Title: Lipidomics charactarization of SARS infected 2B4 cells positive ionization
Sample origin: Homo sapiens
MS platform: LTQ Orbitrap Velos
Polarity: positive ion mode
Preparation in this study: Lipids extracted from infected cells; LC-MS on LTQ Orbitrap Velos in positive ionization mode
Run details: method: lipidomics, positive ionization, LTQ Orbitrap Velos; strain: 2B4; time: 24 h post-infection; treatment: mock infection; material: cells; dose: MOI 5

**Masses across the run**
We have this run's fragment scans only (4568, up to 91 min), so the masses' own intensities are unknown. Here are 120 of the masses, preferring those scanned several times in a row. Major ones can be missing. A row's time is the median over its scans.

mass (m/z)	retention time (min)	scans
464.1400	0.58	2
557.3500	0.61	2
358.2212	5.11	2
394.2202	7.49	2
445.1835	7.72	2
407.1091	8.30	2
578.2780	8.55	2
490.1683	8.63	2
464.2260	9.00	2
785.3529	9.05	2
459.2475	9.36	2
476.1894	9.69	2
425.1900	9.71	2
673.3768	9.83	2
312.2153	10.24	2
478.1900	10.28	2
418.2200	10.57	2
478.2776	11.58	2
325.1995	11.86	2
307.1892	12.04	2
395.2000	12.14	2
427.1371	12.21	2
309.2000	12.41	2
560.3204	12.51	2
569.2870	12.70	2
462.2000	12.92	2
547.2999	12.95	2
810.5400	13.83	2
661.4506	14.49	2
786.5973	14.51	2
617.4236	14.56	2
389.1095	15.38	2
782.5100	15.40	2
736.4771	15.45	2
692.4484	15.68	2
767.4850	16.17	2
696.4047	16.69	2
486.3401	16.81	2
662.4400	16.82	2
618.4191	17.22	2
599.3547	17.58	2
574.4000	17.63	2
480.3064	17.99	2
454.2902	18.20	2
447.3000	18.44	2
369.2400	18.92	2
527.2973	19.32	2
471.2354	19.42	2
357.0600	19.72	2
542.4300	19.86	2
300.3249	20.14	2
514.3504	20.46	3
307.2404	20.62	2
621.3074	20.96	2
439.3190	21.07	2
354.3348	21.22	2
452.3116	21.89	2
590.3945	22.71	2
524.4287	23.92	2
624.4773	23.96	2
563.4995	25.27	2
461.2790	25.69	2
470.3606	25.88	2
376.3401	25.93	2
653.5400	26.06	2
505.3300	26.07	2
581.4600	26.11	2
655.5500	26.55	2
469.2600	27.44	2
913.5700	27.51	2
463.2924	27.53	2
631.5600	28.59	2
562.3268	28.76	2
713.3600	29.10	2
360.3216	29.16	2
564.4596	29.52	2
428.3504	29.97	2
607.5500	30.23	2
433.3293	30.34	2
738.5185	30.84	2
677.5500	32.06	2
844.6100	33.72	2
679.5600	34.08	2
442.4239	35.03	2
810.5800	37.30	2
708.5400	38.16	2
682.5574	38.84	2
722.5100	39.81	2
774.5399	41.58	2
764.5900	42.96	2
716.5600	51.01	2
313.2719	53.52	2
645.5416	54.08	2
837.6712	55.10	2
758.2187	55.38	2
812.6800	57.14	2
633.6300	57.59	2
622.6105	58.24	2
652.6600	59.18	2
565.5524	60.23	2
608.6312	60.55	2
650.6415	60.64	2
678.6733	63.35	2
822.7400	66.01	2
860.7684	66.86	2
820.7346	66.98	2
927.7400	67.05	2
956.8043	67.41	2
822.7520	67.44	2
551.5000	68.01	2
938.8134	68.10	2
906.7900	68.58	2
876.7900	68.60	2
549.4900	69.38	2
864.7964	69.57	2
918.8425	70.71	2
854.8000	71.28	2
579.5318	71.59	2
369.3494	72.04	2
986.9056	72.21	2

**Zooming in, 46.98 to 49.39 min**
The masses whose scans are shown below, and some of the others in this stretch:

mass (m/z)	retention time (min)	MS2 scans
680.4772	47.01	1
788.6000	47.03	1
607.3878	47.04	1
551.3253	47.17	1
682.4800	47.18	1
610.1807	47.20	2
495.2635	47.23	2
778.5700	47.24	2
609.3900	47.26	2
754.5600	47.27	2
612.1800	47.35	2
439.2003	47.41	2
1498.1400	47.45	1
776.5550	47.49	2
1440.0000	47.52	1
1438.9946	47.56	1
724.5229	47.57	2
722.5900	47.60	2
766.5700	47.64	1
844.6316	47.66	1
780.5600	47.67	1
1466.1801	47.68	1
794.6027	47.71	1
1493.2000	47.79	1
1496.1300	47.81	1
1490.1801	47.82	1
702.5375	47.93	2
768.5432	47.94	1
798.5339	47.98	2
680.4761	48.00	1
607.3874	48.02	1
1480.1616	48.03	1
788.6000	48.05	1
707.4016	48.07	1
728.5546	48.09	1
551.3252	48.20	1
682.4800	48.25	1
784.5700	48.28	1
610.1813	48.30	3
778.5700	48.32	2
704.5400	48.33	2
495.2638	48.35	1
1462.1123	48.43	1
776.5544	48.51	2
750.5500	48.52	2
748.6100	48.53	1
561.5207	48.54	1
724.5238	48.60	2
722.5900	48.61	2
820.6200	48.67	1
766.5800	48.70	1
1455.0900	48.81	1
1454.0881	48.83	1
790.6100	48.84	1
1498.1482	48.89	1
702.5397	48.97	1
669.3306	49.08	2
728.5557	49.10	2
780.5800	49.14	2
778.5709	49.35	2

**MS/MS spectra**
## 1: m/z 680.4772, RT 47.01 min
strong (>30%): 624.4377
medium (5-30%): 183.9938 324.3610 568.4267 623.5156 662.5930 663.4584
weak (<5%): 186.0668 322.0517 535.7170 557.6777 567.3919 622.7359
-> Ion formula probably C42H67NO4P+. Another ion of the same compound would help confirm this.

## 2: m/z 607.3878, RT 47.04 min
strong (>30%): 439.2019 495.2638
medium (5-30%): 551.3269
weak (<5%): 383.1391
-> Ion C38H56O4P+, likely [M+H]+ of C38H55O4P; structure open. Likely class: Organic phosphoric acids and derivatives.
Structure candidates for C38H55O4P [M+H]+, most likely first: CC(C)(C)c1ccc(OP(=O)(Oc2ccc(C(C)(C)C)cc2C(C)(C)C)Oc2ccc(C(C)(C)C)cc2C(C)(C)C)cc1 (in silico) 0.16 | (2-tert-butylphenyl) bis(2,4-ditert-butylphenyl) phosphate, CC(C)(C)c1ccc(OP(=O)(Oc2ccccc2C(C)(C)C)Oc2ccc(C(C)(C)C)cc2C(C)(C)C)c(C(C)(C)C)c1 0.04 | not listed 0.80
Peak formulas, by exact mass: 551.3269 C34H48O4P+ | 495.2638 C30H40O4P+ | 439.2019 C26H32O4P+ | 383.1391 C22H24O4P+

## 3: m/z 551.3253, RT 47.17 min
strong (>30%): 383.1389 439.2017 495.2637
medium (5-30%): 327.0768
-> [M+H]+ of C34H47O4P; a weak lead is bis(2,4-ditert-butylphenyl) phenyl phosphate, CC(C)(C)c1ccc(OP(=O)(Oc2ccccc2)Oc2ccc(C(C)(C)C)cc2C(C)(C)C)c(C(C)(C)C)c1 or something close to it. Likely class: Organic phosphoric acids and derivatives.
Structure candidates for C34H47O4P [M+H]+, most likely first: bis(2,4-ditert-butylphenyl) phenyl phosphate, CC(C)(C)c1ccc(OP(=O)(Oc2ccccc2)Oc2ccc(C(C)(C)C)cc2C(C)(C)C)c(C(C)(C)C)c1 0.34 | not listed 0.66
Peak formulas, by exact mass: 495.2637 C30H40O4P+ | 439.2017 C26H32O4P+ | 383.1389 C22H24O4P+ | 327.0768 C18H16O4P+

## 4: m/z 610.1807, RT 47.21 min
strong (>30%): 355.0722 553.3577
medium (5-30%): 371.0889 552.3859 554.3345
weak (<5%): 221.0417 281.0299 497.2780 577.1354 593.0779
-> Reads as siloxane background ion. A better scan would help confirm this.

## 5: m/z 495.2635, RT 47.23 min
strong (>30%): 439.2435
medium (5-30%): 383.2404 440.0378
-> The ion is C30H40O4P+. A better scan would help confirm this.

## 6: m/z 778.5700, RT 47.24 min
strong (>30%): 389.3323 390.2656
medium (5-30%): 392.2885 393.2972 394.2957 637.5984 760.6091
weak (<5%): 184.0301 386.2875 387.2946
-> The ion is C45H81NO7P+. Likely class: Glycerophospholipids. A better scan would help confirm this.
Peak formulas, by exact mass: 393.2972 C24H41O4+

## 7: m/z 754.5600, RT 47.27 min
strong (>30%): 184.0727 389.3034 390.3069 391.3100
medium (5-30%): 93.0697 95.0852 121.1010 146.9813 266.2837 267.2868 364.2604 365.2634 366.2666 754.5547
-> By mass alone: 121.1010 C9H13+, 95.0852 C7H11+, 93.0697 C7H9+.

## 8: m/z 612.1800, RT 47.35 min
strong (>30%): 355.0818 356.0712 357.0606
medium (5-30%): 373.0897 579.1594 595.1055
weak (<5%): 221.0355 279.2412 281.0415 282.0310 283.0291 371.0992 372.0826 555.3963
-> Reads as siloxane background ion. A better scan would help confirm this.

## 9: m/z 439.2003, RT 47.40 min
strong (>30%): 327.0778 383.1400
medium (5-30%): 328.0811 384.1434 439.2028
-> Ion C26H32O4P+, likely [M+H]+ of C26H31O4P; structure open.
Peak formulas, by exact mass: 439.2028 C26H32O4P+ (precursor) | 383.1400 C22H24O4P+ | 327.0778 C18H16O4P+

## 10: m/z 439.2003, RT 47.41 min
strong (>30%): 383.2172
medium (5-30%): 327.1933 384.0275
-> Ion formula probably C26H32O4P+. A better scan would help confirm this.

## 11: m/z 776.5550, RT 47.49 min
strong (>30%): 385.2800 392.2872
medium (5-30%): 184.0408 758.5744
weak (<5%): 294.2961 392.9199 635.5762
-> Ion formula probably C45H79NO7P+. A better scan would help confirm this.

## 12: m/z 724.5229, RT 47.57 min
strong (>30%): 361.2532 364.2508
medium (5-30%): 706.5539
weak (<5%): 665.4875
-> The ion is C41H75NO7P+. Likely class: Glycerophospholipids. A better scan would help confirm this.

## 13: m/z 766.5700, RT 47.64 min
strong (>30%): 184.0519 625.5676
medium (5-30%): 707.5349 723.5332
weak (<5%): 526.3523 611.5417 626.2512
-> Ion formula probably C44H81NO7P+. A better scan would help confirm this.
Peak formulas, by exact mass: 707.5349 C42H76O6P+ | 625.5676 C39H78O3P+

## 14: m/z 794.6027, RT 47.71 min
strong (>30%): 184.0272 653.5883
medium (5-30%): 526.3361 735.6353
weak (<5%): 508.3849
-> Ion formula probably C46H85NO7P+.
Peak formulas, by exact mass: 184.0272 C8H9O3P+•

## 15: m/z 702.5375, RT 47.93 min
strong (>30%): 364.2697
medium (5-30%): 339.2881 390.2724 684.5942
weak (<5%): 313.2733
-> Ion formula probably C39H77NO7P+.

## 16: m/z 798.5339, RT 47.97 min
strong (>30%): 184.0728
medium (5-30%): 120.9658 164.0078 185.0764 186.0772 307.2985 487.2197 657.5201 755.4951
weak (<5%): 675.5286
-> Ion formula probably C45H78NNaO7P+. Likely class: Glycerophospholipids.
Peak formulas, by exact mass: 755.4951 C43H73NaO7P+ | 487.2197 C25H37NaO6P+ | 307.2985 C21H39O+ | 164.0078 C2H8NNaO4P+

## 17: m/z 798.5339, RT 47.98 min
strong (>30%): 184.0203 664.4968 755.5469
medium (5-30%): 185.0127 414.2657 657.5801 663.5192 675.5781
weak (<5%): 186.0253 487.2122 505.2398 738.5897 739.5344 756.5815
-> Ion formula probably C45H78NNaO7P+. A better scan would help confirm this. Some main peaks are unassigned, so the spectrum may be mixed.

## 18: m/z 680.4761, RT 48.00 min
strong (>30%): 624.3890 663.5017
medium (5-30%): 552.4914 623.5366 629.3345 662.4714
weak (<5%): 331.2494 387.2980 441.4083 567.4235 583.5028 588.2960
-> Ion formula probably C42H67NO4P+. Another ion of the same compound would help confirm this. Some main peaks are unassigned, so the spectrum may be mixed.

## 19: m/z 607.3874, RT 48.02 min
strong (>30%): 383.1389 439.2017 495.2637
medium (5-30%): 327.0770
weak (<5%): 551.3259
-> Ion C38H56O4P+, likely [M+H]+ of C38H55O4P; structure open. Likely class: Organic phosphoric acids and derivatives.
Structure candidates for C38H55O4P [M+H]+, most likely first: CC(C)(C)c1ccc(OP(=O)(Oc2ccc(C(C)(C)C)cc2C(C)(C)C)Oc2ccc(C(C)(C)C)cc2C(C)(C)C)cc1 (in silico) 0.16 | (2-tert-butylphenyl) bis(2,4-ditert-butylphenyl) phosphate, CC(C)(C)c1ccc(OP(=O)(Oc2ccccc2C(C)(C)C)Oc2ccc(C(C)(C)C)cc2C(C)(C)C)c(C(C)(C)C)c1 0.04 | not listed 0.80
Peak formulas, by exact mass: 495.2637 C30H40O4P+ | 439.2017 C26H32O4P+ | 383.1389 C22H24O4P+ | 327.0770 C18H16O4P+

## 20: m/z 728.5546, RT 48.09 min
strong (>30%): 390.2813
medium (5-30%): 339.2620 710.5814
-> The ion is C41H79NO7P+. A better scan would help confirm this.

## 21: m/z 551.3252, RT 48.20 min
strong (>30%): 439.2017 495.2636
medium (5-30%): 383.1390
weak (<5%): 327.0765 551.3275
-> Ion C34H48O4P+, likely [M+H]+ of C34H47O4P; structure open.
Structure candidates for C34H47O4P [M+H]+, most likely first: bis(2,4-ditert-butylphenyl) phenyl phosphate, CC(C)(C)c1ccc(OP(=O)(Oc2ccccc2)Oc2ccc(C(C)(C)C)cc2C(C)(C)C)c(C(C)(C)C)c1 0.14 | CC(C)(C)c1ccc(OP(=O)(Oc2ccc(C(C)(C)C)cc2)Oc2ccc(C(C)(C)C)cc2C(C)(C)C)cc1 (in silico) 0.03 | not listed 0.83
Peak formulas, by exact mass: 551.3275 C34H48O4P+ (precursor) | 495.2636 C30H40O4P+ | 439.2017 C26H32O4P+ | 383.1390 C22H24O4P+

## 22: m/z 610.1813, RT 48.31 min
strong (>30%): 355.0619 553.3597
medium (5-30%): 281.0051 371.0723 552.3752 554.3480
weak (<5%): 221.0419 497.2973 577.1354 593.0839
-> Reads as siloxane background ion. A better scan would help confirm this.

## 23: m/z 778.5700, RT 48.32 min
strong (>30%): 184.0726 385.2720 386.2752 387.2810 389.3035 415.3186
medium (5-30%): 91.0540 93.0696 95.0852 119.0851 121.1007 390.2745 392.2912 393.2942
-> Ion formula probably C45H81NO7P+.
Peak formulas, by exact mass: 415.3186 C27H43O3+ | 392.2912 C20H43NO4P+ | 390.2745 C20H41NO4P+ | 389.3035 C25H41O3+ | 385.2720 C25H37O3+ | 184.0726 C5H15NO4P+ | 121.1007 C9H13+ | 119.0851 C9H11+ | 95.0852 C7H11+ | 93.0696 C7H9+ | 91.0540 C7H7+

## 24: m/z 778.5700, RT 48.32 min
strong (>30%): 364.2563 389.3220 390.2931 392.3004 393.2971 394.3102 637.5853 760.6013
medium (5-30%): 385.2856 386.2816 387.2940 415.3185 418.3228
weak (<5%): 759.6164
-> Ion formula probably C45H81NO7P+.

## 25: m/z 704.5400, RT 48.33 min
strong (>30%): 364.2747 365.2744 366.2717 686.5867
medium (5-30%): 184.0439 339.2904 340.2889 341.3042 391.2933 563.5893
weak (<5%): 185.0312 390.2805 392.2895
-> Ion formula probably C42H74NO7+. A better scan would help confirm this.
Peak formulas, by exact mass: 364.2747 C26H36O+• | 341.3042 C21H41O3+ | 339.2904 C24H37N+• | 184.0439 C4H10NO7+

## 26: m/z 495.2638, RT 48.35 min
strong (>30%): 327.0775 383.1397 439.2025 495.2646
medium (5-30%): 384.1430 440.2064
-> [M+H]+ of C30H39O4P; a weak lead is tris(4-tert-butylphenyl) phosphate, CC(C)(C)c1ccc(OP(=O)(Oc2ccc(C(C)(C)C)cc2)Oc2ccc(C(C)(C)C)cc2)cc1 or something close to it.
Structure candidates for C30H39O4P [M+H]+, most likely first: tris(4-tert-butylphenyl) phosphate, CC(C)(C)c1ccc(OP(=O)(Oc2ccc(C(C)(C)C)cc2)Oc2ccc(C(C)(C)C)cc2)cc1 0.33 | Tris(tert-butylphenyl) phosphate, CC(C)(C)c1ccccc1OP(=O)(Oc1ccccc1C(C)(C)C)Oc1ccccc1C(C)(C)C 0.09 | tris[4-(2-methylpropyl)phenyl] phosphate, CC(C)Cc1ccc(OP(=O)(Oc2ccc(CC(C)C)cc2)Oc2ccc(CC(C)C)cc2)cc1 0.06 | not listed 0.52
Peak formulas, by exact mass: 495.2646 C30H40O4P+ (precursor) | 439.2025 C26H32O4P+ | 383.1397 C22H24O4P+ | 327.0775 C18H16O4P+

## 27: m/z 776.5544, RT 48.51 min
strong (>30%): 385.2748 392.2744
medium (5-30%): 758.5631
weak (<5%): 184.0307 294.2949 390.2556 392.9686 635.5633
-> Ion formula probably C45H79NO7P+.

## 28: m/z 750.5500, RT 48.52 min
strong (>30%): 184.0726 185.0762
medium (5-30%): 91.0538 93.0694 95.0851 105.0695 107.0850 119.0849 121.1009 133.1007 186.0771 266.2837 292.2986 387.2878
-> By mass alone: 133.1007 C10H13+, 121.1009 C9H13+, 119.0849 C9H11+, 107.0850 C8H11+, 105.0695 C8H9+, 95.0851 C7H11+, 93.0694 C7H9+, 91.0538 C7H7+. Commonly read as 91.0538 (benzyl or tropylium), though other structures fit.

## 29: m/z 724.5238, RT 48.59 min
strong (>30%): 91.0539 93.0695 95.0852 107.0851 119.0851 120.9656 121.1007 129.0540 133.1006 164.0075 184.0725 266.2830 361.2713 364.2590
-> Ion formula probably C41H75NO7P+. Likely class: Glycerophospholipids.
Peak formulas, by exact mass: 364.2590 C18H39NO4P+ | 361.2713 C23H37O3+ | 266.2830 C18H36N+ | 184.0725 C5H15NO4P+ | 133.1006 C10H13+ | 129.0540 C6H9O3+ | 121.1007 C9H13+ | 119.0851 C9H11+ | 107.0851 C8H11+ | 95.0852 C7H11+ | 93.0695 C7H9+ | 91.0539 C7H7+

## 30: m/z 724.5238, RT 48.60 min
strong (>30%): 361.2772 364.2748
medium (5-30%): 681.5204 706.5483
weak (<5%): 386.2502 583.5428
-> Ion C39H76NNaO7P+, likely [M+Na]+ of C39H76NO7P; structure open. A better scan would help confirm this.

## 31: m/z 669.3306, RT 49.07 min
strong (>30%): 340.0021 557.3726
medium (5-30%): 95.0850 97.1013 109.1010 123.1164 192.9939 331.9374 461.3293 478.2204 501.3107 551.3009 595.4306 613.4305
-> By mass alone: 123.1164 C9H15+, 109.1010 C8H13+, 97.1013 C7H13+, 95.0850 C7H11+.

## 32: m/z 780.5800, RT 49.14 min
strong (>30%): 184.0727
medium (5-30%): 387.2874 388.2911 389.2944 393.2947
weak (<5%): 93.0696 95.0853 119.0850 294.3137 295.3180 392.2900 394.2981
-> Ion formula probably C45H81NO7P+. The selected precursor is its M+2 isotope peak.

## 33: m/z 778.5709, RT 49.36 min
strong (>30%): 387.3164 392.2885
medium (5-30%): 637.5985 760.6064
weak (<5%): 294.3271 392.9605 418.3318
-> Ion formula probably C45H81NO7P+.

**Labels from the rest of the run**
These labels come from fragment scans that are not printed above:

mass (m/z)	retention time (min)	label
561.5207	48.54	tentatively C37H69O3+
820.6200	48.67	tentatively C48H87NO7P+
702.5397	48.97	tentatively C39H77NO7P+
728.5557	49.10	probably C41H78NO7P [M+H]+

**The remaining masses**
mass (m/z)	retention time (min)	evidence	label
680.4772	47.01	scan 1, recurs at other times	tentatively C42H67NO4P+ (perhaps background, or a peak's tail)
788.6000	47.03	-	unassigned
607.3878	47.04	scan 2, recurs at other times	probably C38H55O4P [M+H]+ (perhaps background, or a peak's tail)
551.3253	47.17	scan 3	tentatively bis(2,4-ditert-butylphenyl) phenyl phosphate or an isomer, C34H47O4P [M+H]+, usually a lab contaminant
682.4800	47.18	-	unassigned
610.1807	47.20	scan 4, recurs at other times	probably a siloxane background ion (perhaps background, or a peak's tail)
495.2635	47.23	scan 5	probably C30H40O4P+
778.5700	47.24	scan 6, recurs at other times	probably C45H81NO7P+ (perhaps background, or a peak's tail)
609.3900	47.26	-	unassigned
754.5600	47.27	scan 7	unassigned
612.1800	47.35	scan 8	probably a siloxane background ion
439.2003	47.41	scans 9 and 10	probably C26H31O4P [M+H]+
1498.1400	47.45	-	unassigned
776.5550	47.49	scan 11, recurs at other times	tentatively C45H79NO7P+ (perhaps background, or a peak's tail)
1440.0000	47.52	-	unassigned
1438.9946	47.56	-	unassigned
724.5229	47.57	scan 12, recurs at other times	probably C41H75NO7P+ (perhaps background, or a peak's tail)
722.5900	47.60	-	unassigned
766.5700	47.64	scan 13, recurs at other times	tentatively C44H81NO7P+ (perhaps background, or a peak's tail)
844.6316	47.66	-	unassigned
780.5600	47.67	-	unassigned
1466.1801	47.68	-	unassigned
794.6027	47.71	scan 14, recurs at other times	tentatively C46H85NO7P+ (perhaps background, or a peak's tail)
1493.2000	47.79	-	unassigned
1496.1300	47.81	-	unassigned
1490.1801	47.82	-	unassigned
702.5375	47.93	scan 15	tentatively C39H77NO7P+
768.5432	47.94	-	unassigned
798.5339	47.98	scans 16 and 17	tentatively C45H78NNaO7P+
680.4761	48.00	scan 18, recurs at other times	tentatively C42H67NO4P+ (the spectrum may be mixed) (perhaps background, or a peak's tail)
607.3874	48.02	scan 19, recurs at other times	probably C38H55O4P [M+H]+ (perhaps background, or a peak's tail)
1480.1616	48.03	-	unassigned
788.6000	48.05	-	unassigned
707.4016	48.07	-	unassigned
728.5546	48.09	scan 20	probably C41H79NO7P+
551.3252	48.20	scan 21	probably C34H47O4P [M+H]+
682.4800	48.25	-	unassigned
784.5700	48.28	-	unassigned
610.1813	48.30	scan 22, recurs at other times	probably a siloxane background ion (perhaps background, or a peak's tail)
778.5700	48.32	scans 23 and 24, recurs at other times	tentatively C45H81NO7P+ (perhaps background, or a peak's tail)
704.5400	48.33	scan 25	tentatively C42H74NO7+
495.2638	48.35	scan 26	tentatively tris(4-tert-butylphenyl) phosphate or an isomer, C30H39O4P [M+H]+, usually a lab contaminant
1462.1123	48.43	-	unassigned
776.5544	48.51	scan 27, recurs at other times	tentatively C45H79NO7P+ (perhaps background, or a peak's tail)
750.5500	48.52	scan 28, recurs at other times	unassigned (perhaps background, or a peak's tail)
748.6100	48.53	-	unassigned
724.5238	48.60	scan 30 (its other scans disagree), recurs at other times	probably C39H76NO7P [M+Na]+ (perhaps background, or a peak's tail)
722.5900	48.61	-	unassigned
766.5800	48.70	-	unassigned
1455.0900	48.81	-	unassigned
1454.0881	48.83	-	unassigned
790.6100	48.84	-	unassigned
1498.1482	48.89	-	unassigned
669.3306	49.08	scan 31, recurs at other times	unassigned (perhaps background, or a peak's tail)
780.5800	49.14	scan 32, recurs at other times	perhaps an isotope peak of C45H81NO7P+ (perhaps background, or a peak's tail)
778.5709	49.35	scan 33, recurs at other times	tentatively C45H81NO7P+ (perhaps background, or a peak's tail)